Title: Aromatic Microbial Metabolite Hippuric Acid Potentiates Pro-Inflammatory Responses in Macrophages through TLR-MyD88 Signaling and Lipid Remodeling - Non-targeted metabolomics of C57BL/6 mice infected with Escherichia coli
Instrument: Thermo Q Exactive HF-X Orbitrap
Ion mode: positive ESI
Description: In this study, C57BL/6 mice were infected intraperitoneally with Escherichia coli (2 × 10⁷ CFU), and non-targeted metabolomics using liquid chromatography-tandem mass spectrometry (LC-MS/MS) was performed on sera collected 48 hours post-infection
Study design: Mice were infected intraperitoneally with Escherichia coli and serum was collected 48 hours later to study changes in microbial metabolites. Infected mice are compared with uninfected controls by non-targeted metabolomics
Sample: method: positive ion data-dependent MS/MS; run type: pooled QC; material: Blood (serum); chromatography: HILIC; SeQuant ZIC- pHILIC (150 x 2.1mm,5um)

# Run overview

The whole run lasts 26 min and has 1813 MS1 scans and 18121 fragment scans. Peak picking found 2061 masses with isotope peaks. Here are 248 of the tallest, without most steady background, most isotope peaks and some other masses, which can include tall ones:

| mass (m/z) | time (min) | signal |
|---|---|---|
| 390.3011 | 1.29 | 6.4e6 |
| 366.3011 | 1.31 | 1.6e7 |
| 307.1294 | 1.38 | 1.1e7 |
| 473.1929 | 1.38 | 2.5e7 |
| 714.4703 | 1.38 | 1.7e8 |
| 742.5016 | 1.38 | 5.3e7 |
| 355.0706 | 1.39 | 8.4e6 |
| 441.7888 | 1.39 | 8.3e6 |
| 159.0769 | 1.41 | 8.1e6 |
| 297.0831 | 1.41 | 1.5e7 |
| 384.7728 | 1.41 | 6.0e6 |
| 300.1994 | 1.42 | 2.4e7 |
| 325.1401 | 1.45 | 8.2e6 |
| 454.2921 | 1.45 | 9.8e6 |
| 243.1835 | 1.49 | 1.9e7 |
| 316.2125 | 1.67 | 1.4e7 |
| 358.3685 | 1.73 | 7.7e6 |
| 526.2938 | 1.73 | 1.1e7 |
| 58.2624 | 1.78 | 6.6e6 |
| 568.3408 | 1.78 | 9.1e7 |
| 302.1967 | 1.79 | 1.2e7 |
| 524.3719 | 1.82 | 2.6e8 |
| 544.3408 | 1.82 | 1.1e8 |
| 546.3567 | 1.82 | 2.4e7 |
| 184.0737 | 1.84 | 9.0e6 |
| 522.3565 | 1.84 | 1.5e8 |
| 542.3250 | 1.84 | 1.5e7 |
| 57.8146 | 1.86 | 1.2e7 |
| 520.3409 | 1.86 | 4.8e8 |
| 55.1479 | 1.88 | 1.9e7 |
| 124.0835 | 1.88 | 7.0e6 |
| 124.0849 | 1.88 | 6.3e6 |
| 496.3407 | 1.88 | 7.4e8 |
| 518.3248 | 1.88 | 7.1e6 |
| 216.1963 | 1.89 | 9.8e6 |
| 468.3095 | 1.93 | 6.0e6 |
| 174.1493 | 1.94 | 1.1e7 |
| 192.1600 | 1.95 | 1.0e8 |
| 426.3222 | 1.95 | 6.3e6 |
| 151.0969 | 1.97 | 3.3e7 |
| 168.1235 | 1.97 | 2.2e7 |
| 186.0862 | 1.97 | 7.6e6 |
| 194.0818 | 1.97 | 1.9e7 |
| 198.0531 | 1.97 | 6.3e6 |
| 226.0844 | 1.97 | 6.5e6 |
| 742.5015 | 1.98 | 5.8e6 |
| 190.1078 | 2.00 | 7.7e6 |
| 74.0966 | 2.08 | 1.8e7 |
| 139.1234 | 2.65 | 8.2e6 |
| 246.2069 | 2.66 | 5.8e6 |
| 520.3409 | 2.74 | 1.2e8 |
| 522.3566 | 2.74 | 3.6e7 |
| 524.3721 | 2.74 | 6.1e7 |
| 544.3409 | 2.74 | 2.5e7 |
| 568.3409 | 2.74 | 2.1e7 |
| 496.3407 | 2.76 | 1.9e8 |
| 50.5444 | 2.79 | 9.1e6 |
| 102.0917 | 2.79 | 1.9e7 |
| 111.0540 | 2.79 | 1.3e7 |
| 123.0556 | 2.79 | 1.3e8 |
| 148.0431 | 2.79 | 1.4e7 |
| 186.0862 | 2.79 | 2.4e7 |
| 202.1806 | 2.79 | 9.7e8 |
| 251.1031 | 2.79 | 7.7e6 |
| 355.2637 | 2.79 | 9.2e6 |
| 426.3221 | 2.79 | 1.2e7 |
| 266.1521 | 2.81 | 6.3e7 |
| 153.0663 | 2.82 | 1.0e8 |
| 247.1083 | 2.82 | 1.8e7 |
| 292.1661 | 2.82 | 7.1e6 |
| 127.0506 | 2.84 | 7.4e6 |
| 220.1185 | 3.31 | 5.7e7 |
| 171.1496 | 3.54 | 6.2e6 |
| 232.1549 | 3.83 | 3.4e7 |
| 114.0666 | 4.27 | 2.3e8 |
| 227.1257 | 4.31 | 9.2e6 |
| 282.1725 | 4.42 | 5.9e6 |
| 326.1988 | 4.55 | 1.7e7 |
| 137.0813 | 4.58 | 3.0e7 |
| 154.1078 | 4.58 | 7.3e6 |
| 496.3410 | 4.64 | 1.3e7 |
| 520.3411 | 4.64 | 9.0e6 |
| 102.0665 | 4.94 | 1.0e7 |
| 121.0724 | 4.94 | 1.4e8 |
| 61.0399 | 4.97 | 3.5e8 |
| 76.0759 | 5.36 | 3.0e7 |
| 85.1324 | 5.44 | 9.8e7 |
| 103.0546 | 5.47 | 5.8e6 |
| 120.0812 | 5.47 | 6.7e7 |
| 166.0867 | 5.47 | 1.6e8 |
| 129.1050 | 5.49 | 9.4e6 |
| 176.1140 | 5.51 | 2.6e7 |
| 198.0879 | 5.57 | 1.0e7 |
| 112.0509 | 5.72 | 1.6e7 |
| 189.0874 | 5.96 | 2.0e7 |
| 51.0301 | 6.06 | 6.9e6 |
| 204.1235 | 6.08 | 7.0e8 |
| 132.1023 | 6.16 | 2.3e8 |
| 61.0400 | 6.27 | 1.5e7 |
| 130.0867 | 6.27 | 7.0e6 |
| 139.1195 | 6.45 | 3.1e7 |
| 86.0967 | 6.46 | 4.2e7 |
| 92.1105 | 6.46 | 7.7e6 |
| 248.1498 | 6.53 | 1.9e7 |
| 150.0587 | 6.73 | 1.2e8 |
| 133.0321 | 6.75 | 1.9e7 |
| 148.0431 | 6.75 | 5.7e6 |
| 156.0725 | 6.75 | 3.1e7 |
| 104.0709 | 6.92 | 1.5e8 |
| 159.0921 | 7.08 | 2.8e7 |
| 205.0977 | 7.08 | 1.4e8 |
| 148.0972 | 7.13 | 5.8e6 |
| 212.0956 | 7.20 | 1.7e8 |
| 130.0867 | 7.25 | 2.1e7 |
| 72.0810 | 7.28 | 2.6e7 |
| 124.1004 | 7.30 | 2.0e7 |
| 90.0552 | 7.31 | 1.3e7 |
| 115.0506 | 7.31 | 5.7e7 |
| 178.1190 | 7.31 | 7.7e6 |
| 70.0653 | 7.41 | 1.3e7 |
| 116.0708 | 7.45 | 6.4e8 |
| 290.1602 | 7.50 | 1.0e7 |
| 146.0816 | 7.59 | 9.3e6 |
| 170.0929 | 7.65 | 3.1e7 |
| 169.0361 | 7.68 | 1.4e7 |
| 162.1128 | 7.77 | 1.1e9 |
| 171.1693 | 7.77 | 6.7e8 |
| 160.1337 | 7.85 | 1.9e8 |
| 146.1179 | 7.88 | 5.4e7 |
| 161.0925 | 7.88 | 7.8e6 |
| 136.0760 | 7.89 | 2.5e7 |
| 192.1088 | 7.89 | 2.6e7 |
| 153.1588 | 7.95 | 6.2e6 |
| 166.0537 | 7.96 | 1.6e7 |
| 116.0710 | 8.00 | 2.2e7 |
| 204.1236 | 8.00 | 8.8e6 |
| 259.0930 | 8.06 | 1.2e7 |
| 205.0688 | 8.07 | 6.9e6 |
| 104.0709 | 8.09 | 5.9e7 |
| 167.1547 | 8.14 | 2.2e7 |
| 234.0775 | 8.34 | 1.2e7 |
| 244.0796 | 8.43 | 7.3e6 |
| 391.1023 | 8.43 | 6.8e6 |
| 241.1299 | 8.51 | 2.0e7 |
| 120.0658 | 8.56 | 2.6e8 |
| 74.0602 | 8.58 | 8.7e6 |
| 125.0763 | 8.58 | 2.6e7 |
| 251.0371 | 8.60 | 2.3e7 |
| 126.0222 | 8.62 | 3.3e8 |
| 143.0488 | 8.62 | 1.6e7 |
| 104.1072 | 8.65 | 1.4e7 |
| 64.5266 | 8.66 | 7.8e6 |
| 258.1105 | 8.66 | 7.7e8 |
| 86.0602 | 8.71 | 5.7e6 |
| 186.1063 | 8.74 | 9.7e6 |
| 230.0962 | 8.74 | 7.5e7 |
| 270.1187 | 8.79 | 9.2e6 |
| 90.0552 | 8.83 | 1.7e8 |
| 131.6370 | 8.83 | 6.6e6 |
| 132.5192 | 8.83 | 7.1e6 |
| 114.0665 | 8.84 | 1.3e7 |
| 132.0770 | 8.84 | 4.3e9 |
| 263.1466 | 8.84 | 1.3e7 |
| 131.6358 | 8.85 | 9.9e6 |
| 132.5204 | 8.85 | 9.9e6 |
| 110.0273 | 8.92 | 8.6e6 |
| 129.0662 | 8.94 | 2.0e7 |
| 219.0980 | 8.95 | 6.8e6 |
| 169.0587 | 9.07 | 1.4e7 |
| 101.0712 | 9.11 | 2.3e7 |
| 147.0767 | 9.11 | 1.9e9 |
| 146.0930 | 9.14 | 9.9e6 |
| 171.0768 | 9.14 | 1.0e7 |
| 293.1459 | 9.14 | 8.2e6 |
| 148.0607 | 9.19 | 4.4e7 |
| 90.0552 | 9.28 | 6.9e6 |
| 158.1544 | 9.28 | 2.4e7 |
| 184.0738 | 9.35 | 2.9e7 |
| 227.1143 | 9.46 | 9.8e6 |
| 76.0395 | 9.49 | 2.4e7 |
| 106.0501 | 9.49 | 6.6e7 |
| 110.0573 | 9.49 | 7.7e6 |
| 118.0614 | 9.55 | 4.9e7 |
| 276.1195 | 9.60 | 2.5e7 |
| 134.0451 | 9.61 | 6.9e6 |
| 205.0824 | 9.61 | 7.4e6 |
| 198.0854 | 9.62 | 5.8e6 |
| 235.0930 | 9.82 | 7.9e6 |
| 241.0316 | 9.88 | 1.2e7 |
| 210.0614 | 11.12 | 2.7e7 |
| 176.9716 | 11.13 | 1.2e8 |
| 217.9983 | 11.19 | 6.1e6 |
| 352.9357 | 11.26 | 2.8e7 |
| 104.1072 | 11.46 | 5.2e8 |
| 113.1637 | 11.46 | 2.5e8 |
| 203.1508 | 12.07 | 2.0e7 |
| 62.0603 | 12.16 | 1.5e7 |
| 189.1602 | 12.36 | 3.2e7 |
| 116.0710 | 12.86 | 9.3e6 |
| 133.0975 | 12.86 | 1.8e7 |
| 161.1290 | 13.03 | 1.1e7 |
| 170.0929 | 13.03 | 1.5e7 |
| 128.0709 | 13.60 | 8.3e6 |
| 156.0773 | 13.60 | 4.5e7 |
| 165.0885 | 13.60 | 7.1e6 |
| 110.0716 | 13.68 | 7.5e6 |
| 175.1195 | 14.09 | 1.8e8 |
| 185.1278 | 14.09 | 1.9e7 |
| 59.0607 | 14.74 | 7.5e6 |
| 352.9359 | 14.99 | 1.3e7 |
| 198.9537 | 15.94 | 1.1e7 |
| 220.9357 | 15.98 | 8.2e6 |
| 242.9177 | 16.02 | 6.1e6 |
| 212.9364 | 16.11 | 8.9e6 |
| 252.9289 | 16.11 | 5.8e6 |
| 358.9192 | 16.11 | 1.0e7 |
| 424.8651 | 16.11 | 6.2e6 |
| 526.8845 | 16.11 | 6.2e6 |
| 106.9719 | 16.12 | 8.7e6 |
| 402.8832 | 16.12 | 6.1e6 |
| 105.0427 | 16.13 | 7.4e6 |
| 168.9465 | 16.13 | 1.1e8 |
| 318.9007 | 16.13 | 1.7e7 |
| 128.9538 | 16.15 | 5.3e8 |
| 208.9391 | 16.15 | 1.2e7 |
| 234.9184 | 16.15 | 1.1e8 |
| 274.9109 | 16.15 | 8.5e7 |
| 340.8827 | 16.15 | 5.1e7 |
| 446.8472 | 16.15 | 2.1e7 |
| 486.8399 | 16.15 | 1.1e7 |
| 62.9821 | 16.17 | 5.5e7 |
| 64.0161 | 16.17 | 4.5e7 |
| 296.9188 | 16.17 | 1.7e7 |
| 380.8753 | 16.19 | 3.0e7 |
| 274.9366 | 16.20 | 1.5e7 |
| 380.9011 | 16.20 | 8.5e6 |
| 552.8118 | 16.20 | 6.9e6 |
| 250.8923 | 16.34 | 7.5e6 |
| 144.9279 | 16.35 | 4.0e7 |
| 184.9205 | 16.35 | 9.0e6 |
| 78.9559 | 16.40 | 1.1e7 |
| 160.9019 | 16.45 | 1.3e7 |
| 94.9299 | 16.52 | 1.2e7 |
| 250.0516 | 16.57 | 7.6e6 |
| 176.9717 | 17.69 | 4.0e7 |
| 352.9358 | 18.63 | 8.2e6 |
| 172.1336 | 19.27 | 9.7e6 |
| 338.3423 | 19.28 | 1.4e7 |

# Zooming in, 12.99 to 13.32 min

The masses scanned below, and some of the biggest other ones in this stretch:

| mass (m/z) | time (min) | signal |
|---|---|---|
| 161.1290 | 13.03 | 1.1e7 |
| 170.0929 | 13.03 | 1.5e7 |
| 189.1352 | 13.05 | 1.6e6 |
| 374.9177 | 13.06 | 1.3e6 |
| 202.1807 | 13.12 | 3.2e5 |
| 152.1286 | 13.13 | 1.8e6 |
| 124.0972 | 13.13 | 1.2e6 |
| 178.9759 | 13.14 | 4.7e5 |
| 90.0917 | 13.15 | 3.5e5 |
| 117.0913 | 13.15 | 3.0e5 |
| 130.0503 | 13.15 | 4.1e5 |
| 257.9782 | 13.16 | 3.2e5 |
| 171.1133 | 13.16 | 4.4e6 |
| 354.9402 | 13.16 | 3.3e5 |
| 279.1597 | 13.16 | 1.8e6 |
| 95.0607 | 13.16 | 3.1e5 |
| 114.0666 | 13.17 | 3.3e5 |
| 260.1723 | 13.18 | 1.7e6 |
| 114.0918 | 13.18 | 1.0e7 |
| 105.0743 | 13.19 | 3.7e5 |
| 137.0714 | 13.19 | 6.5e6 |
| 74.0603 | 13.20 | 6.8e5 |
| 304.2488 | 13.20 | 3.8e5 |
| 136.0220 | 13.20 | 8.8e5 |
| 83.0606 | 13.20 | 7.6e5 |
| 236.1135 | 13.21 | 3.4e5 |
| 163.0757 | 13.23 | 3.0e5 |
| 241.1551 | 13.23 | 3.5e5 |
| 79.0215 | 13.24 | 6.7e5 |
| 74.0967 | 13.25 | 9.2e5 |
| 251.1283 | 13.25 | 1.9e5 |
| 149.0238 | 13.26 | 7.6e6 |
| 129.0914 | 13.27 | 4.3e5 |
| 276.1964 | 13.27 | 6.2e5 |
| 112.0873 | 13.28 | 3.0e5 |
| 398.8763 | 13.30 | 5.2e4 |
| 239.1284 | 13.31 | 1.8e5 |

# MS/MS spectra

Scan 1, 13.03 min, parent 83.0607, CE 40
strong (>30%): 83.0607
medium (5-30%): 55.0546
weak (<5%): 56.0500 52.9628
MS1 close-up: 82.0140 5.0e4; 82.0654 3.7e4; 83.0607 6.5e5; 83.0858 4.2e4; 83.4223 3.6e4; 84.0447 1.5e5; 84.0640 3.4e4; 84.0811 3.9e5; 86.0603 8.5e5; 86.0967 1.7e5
C4H7N2+; most likely C4H6N2 as [M+H]+. No structure assigned.

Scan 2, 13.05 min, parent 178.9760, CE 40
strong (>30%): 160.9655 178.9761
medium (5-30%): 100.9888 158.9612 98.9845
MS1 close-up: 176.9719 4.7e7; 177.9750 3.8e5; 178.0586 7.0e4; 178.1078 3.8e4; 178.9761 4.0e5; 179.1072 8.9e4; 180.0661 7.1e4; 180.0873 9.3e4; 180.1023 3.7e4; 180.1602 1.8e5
Reads as inorganic or metal-containing ion.

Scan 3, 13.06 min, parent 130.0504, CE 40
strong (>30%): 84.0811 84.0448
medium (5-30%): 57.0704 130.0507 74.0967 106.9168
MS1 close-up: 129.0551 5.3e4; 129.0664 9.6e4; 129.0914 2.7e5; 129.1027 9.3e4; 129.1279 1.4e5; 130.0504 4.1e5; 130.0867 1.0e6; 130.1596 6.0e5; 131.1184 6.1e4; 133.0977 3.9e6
Composition C5H8NO3+; not identified further. The spectrum may be mixed.

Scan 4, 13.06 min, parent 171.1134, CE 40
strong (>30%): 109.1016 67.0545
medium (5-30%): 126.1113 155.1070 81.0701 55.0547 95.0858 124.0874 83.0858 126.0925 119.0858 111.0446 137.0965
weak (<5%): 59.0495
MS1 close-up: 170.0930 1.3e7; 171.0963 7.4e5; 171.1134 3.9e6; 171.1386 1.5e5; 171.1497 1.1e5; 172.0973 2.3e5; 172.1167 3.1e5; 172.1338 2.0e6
Composition C8H15N2O2+; not identified further.

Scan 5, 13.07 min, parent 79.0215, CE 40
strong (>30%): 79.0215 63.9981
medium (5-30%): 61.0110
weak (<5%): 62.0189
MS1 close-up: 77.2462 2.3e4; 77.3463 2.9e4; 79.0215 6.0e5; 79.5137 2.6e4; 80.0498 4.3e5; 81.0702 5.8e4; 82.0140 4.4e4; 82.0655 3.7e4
[M+H]+ of C2H6OS, probably Dimethyl sulfoxide, C[S+](C)[O-]. A better scan would help confirm this.
Ranked candidates for C2H6OS [M+H]+:
- Dimethyl sulfoxide, C[S+](C)[O-]: 84%
- not listed: 16%
Fragment ions:
- 61.0110 = C2H5S+ (H2O lost)
- 79.0215 = C2H7OS+ precursor

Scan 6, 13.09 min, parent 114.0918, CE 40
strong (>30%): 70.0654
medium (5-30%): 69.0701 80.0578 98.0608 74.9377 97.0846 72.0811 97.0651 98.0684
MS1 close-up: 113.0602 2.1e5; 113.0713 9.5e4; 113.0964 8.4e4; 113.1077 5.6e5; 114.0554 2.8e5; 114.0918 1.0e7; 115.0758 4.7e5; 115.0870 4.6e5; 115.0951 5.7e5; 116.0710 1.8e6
C6H12NO+; most likely C6H11NO as [M+H]+. No structure assigned.
Ranked candidates for C6H11NO [M+H]+:
- Caprolactam, OC1=NCCCCC1: 7%
- 5-iminohexan-2-one, CC(=N)CCC(C)=O: 3%
- not listed: 90%
Fragment ions:
- 69.0701 = C5H9+ (CH3NO lost)
- 70.0654 = C4H8N+ (C2H4O lost)
- 72.0811 = C4H10N+ (C2H2O lost)
- 97.0651 = C6H9O+ (NH3 lost)
- 98.0608 = C5H8NO+ (CH4 lost)

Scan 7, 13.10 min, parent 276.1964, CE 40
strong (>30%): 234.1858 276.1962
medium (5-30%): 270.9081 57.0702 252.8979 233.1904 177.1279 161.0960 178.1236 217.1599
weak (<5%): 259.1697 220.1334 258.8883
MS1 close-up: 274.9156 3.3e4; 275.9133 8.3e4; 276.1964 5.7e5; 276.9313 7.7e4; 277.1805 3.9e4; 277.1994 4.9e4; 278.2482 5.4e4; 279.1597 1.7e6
Composition C17H26NO2+; not identified further.
Ranked candidates for C17H25NO2 [M+H]+:
- CC(C)(C)c1cc(C2CC(=O)N2)cc(C(C)(C)C)c1O (in silico): 10%
- 3-(3,5-ditert-butyl-2-hydroxyphenyl)prop-2-enamide, CC(C)(C)c1cc(C=CC(N)=O)c(O)c(C(C)(C)C)c1: 3%
- not listed: 87%
Fragment ions:
- 57.0702 = C4H9+
- 161.0960 = C11H13O+ (C6H13NO lost)
- 177.1279 = C12H17O+ (C5H9NO lost)
- 178.1236 = C11H16NO+ (C6H10O lost)
- 217.1599 = C15H21O+ (C2H5NO lost)
- 220.1334 = C13H18NO2+ (C4H8 lost)
- 233.1904 = C16H25O+ (HNCO lost)
- 234.1858 = C15H24NO+ (C2H2O lost)
- 259.1697 = C17H23O2+ (NH3 lost)
- 276.1962 = C17H26NO2+ precursor

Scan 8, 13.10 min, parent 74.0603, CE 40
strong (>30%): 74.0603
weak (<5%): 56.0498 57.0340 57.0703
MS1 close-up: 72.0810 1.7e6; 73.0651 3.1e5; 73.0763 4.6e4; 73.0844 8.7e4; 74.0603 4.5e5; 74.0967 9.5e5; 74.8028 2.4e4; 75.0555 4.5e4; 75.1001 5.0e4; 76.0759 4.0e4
C3H8NO+; most likely C3H7NO as [M+H]+. No structure assigned. The spectrum may be mixed.
Ranked candidates for C3H7NO [M+H]+:
- Aminoacetone, CC(=O)CN: 36%
- not listed: 64%
Fragment ions:
- 56.0498 = C3H6N+ (H2O lost)
- 57.0340 = C3H5O+ (NH3 lost)
- 74.0603 = C3H8NO+ precursor

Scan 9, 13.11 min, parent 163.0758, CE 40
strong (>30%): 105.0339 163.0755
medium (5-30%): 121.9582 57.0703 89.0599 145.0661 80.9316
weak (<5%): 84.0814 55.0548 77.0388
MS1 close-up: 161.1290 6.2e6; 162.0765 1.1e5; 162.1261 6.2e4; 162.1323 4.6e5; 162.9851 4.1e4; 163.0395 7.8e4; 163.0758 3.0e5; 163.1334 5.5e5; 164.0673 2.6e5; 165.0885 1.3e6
C10H11O2+; most likely C10H10O2 as [M+H]+. No structure assigned. The spectrum may be mixed.
Fragment ions:
- 55.0548 = C4H7+ (C6H4O2 lost)
- 77.0388 = C6H5+ (C4H6O2 lost)
- 105.0339 = C7H5O+ (C3H6O lost)
- 145.0661 = C10H9O+ (H2O lost)
- 163.0755 = C10H11O2+ precursor

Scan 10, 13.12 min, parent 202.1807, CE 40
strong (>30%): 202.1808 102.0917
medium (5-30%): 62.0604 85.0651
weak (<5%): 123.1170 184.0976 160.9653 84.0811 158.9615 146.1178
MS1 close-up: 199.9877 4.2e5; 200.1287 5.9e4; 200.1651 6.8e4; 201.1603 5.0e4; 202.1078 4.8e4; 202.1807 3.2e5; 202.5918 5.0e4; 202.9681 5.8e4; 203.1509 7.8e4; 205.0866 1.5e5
[M+H]+, C11H23NO2, CC1(C)CC(O)CC(C)(C)N1CCO, 4-Hydroxy-1-(2-hydroxyethyl)-2,2,6,6-tetramethylpiperidine [level 2].
Fragment ions:
- 62.0604 = C2H8NO+ (C9H16O lost)
- 84.0811 = C5H10N+ tetrahydropyridinium (piperidine type)
- 85.0651 = C5H9O+ (C6H15NO lost)
- 102.0917 = C5H12NO+ (C6H12O lost)
- 123.1170 = C9H15+
- 146.1178 = C7H16NO2+ (C4H8 lost)
- 202.1808 = C11H24NO2+ precursor

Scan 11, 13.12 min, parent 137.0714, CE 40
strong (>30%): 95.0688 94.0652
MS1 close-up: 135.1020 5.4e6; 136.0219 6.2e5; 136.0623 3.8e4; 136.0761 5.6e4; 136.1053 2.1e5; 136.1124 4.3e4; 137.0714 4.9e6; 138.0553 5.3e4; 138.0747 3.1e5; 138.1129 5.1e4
Composition C7H9N2O+; not identified further. A better scan would help confirm this. Some main peaks are unassigned, so the spectrum may be mixed.

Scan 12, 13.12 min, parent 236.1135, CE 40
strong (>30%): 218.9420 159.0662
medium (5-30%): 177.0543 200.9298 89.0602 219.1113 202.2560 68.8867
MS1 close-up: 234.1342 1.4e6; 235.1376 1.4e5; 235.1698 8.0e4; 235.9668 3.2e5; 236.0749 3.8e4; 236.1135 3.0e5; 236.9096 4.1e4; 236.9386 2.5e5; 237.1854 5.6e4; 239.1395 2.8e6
Composition C9H18NO6+; not identified further. The spectrum may be mixed.

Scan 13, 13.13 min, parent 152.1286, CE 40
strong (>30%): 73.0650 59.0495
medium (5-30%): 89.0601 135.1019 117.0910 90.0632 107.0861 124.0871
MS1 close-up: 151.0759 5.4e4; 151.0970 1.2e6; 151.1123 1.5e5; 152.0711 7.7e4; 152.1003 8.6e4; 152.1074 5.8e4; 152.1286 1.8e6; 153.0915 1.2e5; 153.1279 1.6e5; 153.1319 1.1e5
C6H18NO3+; most likely C6H14O3 as [M+NH4]+. No structure assigned.
Ranked candidates for C6H14O3 [M+NH4]+:
- 2-(2-Ethoxyethoxy)ethanol, CCOCCOCCO: 60%
- not listed: 40%
Fragment ions:
- 59.0495 = C3H7O+
- 73.0650 = C4H9O+
- 89.0601 = C4H9O2+
- 117.0910 = C6H13O2+ (H2O + NH3 lost)
- 135.1019 = C6H15O3+ (NH3 lost)

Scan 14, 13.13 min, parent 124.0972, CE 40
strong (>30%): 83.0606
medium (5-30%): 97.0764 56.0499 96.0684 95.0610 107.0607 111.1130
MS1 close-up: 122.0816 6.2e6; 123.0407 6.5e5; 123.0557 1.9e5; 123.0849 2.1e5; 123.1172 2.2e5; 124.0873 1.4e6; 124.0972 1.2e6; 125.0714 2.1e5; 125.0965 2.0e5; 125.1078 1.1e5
Formula: undetermined. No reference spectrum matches. The spectrum may be mixed.

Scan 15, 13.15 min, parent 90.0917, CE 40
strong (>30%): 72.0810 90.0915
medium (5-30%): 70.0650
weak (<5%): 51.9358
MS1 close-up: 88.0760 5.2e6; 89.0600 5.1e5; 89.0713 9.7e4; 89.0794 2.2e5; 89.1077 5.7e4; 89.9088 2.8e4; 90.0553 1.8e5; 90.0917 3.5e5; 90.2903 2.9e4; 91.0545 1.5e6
Composition C4H12NO+; not identified further. Possibly formed in the source.
Fragment ions:
- 72.0810 = C4H10N+ (H2O lost)
- 90.0915 = C4H12NO+ precursor

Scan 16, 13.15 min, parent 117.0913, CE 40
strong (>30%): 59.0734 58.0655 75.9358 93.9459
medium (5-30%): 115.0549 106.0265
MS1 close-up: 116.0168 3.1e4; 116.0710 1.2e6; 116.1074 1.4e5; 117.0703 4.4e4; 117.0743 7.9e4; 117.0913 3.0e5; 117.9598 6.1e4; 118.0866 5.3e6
Best ion formula, uncertain: C6H13O2+. Possibly formed in the source. Some main peaks are unassigned, so the spectrum may be mixed.

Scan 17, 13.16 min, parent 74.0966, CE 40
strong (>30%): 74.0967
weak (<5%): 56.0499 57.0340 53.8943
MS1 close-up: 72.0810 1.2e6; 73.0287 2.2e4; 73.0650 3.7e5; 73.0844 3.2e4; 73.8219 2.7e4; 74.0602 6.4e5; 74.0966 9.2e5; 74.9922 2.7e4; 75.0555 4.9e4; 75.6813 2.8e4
Composition C4H12N+; not identified further.

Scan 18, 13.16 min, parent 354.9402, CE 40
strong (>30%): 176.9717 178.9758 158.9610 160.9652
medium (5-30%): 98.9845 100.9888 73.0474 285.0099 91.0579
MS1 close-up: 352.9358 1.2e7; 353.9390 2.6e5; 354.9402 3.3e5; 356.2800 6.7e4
Reads as inorganic or metal-containing ion.

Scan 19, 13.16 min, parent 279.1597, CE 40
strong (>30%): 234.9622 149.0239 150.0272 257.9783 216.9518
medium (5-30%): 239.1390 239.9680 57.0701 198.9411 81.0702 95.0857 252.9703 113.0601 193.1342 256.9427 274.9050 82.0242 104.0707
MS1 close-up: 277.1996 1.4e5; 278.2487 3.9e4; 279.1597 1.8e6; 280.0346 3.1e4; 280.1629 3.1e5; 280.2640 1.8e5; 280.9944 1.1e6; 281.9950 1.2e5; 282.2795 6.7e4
Composition C16H23O4+; not identified further. Some main peaks are unassigned, so the spectrum may be mixed.

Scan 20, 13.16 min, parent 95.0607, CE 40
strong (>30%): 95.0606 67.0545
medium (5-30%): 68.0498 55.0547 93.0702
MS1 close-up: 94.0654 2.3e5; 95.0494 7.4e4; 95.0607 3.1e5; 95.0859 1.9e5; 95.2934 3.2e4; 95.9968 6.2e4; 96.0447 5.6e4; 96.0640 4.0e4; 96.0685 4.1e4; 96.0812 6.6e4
C5H7N2+; most likely C5H6N2 as [M+H]+. No structure assigned.

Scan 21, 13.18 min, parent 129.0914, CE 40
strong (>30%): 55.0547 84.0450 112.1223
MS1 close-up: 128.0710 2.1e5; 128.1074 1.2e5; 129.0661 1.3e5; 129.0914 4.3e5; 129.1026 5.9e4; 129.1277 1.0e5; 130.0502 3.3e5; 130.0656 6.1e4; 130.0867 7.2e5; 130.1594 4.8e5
C7H13O2+; most likely C7H12O2 as [M+H]+. No structure assigned.

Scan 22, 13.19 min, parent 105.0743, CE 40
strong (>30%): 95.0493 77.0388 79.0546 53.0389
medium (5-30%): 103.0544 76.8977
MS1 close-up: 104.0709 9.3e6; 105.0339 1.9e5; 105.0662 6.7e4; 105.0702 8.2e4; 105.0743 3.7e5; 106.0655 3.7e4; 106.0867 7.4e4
Best ion formula, uncertain: C4H10NO2+. What was isolated is the M+1 isotope of that ion. The spectrum may be mixed.

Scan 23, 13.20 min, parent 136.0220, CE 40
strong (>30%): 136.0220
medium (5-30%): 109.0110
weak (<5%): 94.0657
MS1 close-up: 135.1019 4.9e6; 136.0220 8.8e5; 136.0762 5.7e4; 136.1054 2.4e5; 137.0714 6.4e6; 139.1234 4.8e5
Best ion formula, uncertain: C7H6NS+.
Fragment ions:
- 109.0110 = C6H5S+ (HCN lost)
- 136.0220 = C7H6NS+ precursor

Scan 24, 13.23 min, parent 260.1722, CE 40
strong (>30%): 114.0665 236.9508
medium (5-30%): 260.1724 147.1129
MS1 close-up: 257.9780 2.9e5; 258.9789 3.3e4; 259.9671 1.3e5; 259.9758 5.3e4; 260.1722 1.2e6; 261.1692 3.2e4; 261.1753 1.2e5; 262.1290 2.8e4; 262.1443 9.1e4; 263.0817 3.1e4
Low-mass fragments fit 147.1129 C6H15N2O2+, 114.0665 C4H8N3O+. Formula: undetermined. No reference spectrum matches.

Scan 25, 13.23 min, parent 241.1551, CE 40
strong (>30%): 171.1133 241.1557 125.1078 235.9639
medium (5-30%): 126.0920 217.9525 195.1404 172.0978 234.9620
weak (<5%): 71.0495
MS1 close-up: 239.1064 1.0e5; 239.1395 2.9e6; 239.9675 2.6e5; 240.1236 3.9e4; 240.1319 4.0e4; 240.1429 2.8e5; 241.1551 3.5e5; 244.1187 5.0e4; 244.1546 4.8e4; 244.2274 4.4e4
Best ion formula, uncertain: C12H21N2O3+.
Fragment ions:
- 71.0495 = C4H7O+ (C8H14N2O2 lost)
- 125.1078 = C7H13N2+ (C5H8O3 lost)
- 126.0920 = C7H12NO+ (C5H9NO2 lost)
- 171.1133 = C8H15N2O2+ (C4H6O lost)
- 172.0978 = C8H14NO3+ (C4H7N lost)
- 241.1557 = C12H21N2O3+ precursor

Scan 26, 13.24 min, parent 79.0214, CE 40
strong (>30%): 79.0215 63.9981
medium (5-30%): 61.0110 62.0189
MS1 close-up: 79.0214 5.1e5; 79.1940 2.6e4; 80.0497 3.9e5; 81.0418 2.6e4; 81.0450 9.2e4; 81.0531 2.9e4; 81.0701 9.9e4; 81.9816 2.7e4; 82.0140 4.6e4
Likely Dimethyl sulfoxide, C[S+](C)[O-] or a close isomer (C2H6OS, [M+H]+).
Ranked candidates for C2H6OS [M+H]+:
- Dimethyl sulfoxide, C[S+](C)[O-]: 45%
- not listed: 55%
Fragment ions:
- 61.0110 = C2H5S+ (H2O lost)
- 79.0215 = C2H7OS+ precursor

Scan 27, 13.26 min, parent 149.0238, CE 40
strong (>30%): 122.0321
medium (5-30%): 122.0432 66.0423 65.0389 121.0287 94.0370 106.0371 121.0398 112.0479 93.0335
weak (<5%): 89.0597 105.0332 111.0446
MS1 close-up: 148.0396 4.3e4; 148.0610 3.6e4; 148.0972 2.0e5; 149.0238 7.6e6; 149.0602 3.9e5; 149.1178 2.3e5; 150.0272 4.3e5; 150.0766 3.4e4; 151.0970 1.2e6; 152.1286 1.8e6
Best ion formula, uncertain: C8H5O3+. Some main peaks are unassigned, so the spectrum may be mixed.

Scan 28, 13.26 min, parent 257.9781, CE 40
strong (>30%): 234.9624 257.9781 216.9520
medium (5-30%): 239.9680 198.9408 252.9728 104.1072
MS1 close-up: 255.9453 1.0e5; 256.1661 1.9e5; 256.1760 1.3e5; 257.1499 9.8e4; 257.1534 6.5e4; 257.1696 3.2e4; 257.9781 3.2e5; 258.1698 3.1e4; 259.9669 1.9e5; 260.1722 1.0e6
Reads as inorganic or metal-containing ion.

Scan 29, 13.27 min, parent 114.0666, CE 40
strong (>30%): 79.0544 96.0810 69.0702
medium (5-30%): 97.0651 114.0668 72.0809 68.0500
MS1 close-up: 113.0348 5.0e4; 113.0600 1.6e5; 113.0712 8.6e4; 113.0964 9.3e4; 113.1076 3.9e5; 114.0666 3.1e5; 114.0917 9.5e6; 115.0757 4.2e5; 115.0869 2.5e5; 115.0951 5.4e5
Composition C4H8N3O+; not identified further. A better scan would help confirm this. The spectrum may be mixed.

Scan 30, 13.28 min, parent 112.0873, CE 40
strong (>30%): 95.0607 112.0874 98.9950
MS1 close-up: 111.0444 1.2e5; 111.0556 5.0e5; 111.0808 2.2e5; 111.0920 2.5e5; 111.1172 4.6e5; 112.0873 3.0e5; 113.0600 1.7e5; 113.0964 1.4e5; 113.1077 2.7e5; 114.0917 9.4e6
C5H10N3+; most likely C5H9N3 as [M+H]+. No structure assigned. A better scan would help confirm this.
Ranked candidates for C5H9N3 [M+H]+:
- Betazole, NCCc1ccn[nH]1: 30%
- not listed: 70%
Fragment ions:
- 95.0607 = C5H7N2+ (NH3 lost)
- 112.0874 = C5H10N3+ precursor

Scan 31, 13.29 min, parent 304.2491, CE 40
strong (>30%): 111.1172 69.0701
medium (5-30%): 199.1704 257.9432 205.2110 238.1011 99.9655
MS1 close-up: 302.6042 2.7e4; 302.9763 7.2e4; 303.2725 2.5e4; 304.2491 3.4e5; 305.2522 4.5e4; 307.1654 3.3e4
Likely 2,2,4-Trimethyl-1,3-pentadienol diisobutyrate, CC(C)C(=O)OCC(C)(C)C(OC(=O)C(C)C)C(C)C or a close isomer (C16H30O4, [M+NH4]+).
Ranked candidates for C16H30O4 [M+NH4]+:
- 2,2,4-Trimethyl-1,3-pentadienol diisobutyrate, CC(C)C(=O)OCC(C)(C)C(OC(=O)C(C)C)C(C)C: 44%
- not listed: 56%
Fragment ions:
- 69.0701 = C5H9+
- 111.1172 = C8H15+ (C8H19NO4 lost)
- 199.1704 = C12H23O2+ (C4H11NO2 lost)

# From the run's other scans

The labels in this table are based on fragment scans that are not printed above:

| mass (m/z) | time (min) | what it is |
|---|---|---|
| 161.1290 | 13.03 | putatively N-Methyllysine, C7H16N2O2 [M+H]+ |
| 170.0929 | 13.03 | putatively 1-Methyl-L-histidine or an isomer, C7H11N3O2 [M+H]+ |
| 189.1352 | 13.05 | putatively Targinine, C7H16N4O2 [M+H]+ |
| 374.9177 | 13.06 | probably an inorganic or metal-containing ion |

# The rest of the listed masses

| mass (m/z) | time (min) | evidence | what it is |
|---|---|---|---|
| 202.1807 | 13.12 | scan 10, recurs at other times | putatively 4-Hydroxy-1-(2-hydroxyethyl)-2,2,6,6-tetramethylpiperidine, C11H23NO2 [M+H]+, usually a lab contaminant (perhaps background, or a peak's tail) |
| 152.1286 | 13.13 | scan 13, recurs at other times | probably C6H14O3 [M+NH4]+ (perhaps background, or a peak's tail) |
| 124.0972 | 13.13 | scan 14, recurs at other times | unknown (perhaps background, or a peak's tail) |
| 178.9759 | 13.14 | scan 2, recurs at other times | probably an inorganic or metal-containing ion (perhaps background, or a peak's tail) |
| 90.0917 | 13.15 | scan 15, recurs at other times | C4H12NO+ (perhaps background, or a peak's tail) |
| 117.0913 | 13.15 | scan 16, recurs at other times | tentatively C6H13O2+ (the spectrum may be mixed) (perhaps background, or a peak's tail) |
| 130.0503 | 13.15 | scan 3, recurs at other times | probably C5H8NO3+ (the spectrum may be mixed) (perhaps background, or a peak's tail) |
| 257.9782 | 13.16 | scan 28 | probably an inorganic or metal-containing ion |
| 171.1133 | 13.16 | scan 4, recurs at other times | probably C8H15N2O2+ (perhaps background, or a peak's tail) |
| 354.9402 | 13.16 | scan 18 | probably an inorganic or metal-containing ion |
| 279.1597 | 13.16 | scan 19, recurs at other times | probably C16H23O4+ (the spectrum may be mixed) (perhaps background, or a peak's tail) |
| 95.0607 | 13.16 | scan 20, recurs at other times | probably C5H6N2 [M+H]+ (perhaps background, or a peak's tail) |
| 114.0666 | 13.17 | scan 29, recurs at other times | probably C4H8N3O+ (the spectrum may be mixed) (perhaps background, or a peak's tail) |
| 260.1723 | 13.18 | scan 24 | unknown |
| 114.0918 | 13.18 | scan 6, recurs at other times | probably C6H11NO [M+H]+ (perhaps background, or a peak's tail) |
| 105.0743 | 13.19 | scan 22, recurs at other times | perhaps an isotope peak of C4H10NO2+ (perhaps background, or a peak's tail) |
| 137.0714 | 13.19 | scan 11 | probably C7H9N2O+ (the spectrum may be mixed) |
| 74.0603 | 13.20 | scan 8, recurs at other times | probably C3H7NO [M+H]+ (the spectrum may be mixed) (perhaps background, or a peak's tail) |
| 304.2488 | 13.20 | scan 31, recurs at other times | likely 2,2,4-Trimethyl-1,3-pentadienol diisobutyrate or an isomer, C16H30O4 [M+NH4]+, usually a lab contaminant (perhaps background, or a peak's tail) |
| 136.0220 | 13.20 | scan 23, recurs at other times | tentatively C7H6NS+ (perhaps background, or a peak's tail) |
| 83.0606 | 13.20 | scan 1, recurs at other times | probably C4H6N2 [M+H]+ (perhaps background, or a peak's tail) |
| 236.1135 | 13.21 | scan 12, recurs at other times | probably C9H18NO6+ (the spectrum may be mixed) (perhaps background, or a peak's tail) |
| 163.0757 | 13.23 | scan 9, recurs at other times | probably C10H10O2 [M+H]+ (the spectrum may be mixed) (perhaps background, or a peak's tail) |
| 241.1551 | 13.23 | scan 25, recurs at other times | tentatively C12H21N2O3+ (perhaps background, or a peak's tail) |
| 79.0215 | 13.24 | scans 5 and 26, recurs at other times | likely Dimethyl sulfoxide, C2H6OS [M+H]+, usually a lab contaminant (perhaps background, or a peak's tail) |
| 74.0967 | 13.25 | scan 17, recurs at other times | probably C4H12N+ (perhaps background, or a peak's tail) |
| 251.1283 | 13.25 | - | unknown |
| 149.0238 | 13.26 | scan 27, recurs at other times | tentatively C8H5O3+ (the spectrum may be mixed) (perhaps background, or a peak's tail) |
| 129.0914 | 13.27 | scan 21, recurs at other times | probably C7H12O2 [M+H]+ (perhaps background, or a peak's tail) |
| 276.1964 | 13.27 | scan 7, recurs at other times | C17H26NO2+ (perhaps background, or a peak's tail) |
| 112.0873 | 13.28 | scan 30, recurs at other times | probably C5H9N3 [M+H]+ (perhaps background, or a peak's tail) |
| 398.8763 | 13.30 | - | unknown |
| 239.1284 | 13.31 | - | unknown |